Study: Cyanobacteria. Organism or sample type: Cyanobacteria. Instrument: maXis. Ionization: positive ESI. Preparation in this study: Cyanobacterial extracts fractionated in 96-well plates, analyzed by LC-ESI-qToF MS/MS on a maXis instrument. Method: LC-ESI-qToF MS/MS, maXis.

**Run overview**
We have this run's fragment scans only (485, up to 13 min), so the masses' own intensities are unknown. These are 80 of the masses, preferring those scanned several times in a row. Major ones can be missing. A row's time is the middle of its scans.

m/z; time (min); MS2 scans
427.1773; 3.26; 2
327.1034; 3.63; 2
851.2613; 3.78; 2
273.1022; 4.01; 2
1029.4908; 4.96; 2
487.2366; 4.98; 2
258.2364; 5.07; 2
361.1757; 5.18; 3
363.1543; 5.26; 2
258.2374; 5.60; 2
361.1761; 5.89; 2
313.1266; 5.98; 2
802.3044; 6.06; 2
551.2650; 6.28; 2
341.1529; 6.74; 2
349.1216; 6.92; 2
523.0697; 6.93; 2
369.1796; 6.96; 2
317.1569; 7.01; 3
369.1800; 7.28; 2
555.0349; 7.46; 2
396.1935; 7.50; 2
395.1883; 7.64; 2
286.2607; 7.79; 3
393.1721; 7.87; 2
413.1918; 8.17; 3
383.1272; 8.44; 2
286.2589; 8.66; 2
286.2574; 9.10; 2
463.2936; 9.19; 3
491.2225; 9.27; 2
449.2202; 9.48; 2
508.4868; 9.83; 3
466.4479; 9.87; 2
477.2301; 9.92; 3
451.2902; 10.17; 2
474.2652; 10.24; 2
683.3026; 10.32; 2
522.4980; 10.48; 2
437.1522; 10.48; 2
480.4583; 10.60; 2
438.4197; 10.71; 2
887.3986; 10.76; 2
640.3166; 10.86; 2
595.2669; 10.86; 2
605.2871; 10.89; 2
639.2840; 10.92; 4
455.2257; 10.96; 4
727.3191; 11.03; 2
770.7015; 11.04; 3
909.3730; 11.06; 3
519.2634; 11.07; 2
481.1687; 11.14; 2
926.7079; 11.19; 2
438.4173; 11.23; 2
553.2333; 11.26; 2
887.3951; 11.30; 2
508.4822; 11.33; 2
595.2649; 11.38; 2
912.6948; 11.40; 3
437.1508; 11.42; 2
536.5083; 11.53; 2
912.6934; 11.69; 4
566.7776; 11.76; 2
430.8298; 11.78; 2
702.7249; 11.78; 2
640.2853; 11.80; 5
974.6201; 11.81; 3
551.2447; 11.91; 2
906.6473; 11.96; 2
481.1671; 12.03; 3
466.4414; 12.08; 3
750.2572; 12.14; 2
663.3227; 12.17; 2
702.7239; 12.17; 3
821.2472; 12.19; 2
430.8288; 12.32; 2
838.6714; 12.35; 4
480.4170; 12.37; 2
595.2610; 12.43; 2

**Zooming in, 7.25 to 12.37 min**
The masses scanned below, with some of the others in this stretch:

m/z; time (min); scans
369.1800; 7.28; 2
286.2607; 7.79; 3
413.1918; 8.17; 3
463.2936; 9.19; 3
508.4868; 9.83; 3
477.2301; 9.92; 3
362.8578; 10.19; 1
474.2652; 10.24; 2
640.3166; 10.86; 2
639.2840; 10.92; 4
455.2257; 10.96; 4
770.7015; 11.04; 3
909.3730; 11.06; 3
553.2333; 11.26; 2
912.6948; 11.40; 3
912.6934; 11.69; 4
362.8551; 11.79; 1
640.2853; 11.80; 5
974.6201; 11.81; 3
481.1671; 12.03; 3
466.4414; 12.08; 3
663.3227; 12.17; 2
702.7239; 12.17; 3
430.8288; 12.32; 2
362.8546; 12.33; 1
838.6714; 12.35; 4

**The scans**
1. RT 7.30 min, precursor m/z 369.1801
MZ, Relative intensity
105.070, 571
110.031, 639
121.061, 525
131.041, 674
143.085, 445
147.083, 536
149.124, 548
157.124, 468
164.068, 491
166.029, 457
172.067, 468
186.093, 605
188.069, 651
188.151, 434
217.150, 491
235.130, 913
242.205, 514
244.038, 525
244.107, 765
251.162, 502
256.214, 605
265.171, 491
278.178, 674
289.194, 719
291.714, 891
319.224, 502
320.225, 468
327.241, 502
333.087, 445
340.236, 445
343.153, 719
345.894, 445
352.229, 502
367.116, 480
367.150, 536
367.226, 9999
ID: Ion formula probably C21H25N2O4+.

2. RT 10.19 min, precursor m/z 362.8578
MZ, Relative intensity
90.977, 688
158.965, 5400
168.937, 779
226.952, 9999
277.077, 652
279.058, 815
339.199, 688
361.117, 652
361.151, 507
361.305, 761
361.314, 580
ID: Likely inorganic or metal-containing ion.

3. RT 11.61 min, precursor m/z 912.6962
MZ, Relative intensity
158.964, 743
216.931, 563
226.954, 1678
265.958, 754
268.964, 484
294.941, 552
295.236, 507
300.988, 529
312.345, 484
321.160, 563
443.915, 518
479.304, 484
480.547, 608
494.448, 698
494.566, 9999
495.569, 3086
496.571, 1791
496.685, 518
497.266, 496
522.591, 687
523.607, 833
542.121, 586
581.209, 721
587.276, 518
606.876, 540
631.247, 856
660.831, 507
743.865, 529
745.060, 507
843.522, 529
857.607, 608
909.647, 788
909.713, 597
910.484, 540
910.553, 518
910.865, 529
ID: Ion formula probably C48H98NO14+. This scan alone may not settle the call.
Fragment ions: 522.591: C36H76N+; 494.566: C34H72N+; 480.547: C33H70N+; 479.304: C27H43O7+

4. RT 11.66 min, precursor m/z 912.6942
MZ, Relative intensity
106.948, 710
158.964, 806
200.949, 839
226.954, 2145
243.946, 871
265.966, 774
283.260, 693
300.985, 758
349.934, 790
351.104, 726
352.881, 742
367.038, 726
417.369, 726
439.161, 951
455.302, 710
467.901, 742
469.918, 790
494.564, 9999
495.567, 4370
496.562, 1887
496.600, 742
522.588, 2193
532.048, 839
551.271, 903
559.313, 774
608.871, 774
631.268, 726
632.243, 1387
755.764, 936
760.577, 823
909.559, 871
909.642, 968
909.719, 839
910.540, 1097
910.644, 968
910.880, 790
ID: Ion formula probably C48H98NO14+. This scan alone may not settle the call.
Fragment ions: 494.564: C34H72N+; 455.302: C25H43O7+; 417.369: C28H49O2+; 283.260: C18H35O2+

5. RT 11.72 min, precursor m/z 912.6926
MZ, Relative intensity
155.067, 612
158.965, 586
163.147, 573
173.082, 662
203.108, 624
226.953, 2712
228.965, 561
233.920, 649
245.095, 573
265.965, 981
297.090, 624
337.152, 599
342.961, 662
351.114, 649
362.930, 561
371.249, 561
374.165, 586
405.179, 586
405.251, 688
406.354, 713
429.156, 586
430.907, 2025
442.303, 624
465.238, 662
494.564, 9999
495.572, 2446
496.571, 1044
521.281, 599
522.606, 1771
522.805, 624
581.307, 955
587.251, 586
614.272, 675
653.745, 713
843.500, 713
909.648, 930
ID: Ion formula probably C48H98NO14+. This scan alone may not settle the call.
Fragment ions: 521.281: C21H45O14+; 494.564: C34H72N+; 442.303: C20H44NO9+; 406.354: C22H48NO5+; 374.165: C13H28NO11+; 245.095: C18H13O+; 203.108: C13H15O2+; 173.082: C8H13O4+; 163.147: C12H19+

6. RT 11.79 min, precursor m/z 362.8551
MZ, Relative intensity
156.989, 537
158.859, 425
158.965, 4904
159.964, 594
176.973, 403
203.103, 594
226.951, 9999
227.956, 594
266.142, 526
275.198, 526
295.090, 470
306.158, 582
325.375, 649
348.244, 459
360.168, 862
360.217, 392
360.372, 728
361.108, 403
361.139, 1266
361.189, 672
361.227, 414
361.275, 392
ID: Likely inorganic or metal-containing ion.

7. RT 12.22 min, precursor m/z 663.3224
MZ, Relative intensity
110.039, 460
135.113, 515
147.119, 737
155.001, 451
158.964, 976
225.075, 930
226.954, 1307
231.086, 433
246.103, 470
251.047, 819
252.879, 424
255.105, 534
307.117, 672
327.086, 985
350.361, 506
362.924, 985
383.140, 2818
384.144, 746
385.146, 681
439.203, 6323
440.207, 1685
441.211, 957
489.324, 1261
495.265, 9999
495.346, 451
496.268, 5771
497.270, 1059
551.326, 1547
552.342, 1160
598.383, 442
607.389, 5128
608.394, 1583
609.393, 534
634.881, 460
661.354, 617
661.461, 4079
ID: Ion formula probably C36H48NaO10+. The call may need more than this one scan.

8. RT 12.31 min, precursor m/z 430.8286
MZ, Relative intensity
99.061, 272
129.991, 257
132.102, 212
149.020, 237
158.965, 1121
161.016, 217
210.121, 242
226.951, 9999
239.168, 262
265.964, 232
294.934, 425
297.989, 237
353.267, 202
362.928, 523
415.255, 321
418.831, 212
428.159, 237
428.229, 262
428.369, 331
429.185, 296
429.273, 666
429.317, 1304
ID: Likely inorganic or metal-containing ion. This scan alone may not settle the call.

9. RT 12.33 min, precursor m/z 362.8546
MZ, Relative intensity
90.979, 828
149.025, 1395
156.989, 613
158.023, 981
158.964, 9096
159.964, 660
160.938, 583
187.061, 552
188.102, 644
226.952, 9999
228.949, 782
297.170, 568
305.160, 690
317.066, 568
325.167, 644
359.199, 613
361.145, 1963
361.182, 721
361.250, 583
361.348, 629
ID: Likely inorganic or metal-containing ion.

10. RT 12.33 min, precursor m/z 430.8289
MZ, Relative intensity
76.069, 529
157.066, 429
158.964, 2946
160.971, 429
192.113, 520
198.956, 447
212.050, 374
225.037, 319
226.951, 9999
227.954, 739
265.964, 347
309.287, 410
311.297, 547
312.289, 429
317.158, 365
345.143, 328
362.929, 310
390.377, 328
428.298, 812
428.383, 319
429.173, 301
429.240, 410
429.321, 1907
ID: Likely inorganic or metal-containing ion.

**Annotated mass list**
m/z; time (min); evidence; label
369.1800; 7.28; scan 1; tentatively C21H25N2O4+
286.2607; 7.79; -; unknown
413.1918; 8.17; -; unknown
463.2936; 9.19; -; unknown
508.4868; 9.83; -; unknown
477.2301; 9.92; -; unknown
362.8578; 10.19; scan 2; probably an inorganic or metal-containing ion
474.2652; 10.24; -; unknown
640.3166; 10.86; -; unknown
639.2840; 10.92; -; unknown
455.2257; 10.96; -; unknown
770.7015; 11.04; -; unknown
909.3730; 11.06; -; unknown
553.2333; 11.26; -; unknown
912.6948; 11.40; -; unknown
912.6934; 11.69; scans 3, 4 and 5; tentatively C48H98NO14+
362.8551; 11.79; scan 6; probably an inorganic or metal-containing ion
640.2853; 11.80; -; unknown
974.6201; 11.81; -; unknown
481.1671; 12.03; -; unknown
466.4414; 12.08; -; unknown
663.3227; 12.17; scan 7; tentatively C36H48NaO10+
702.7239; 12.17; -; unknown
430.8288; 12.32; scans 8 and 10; probably an inorganic or metal-containing ion
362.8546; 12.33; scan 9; probably an inorganic or metal-containing ion
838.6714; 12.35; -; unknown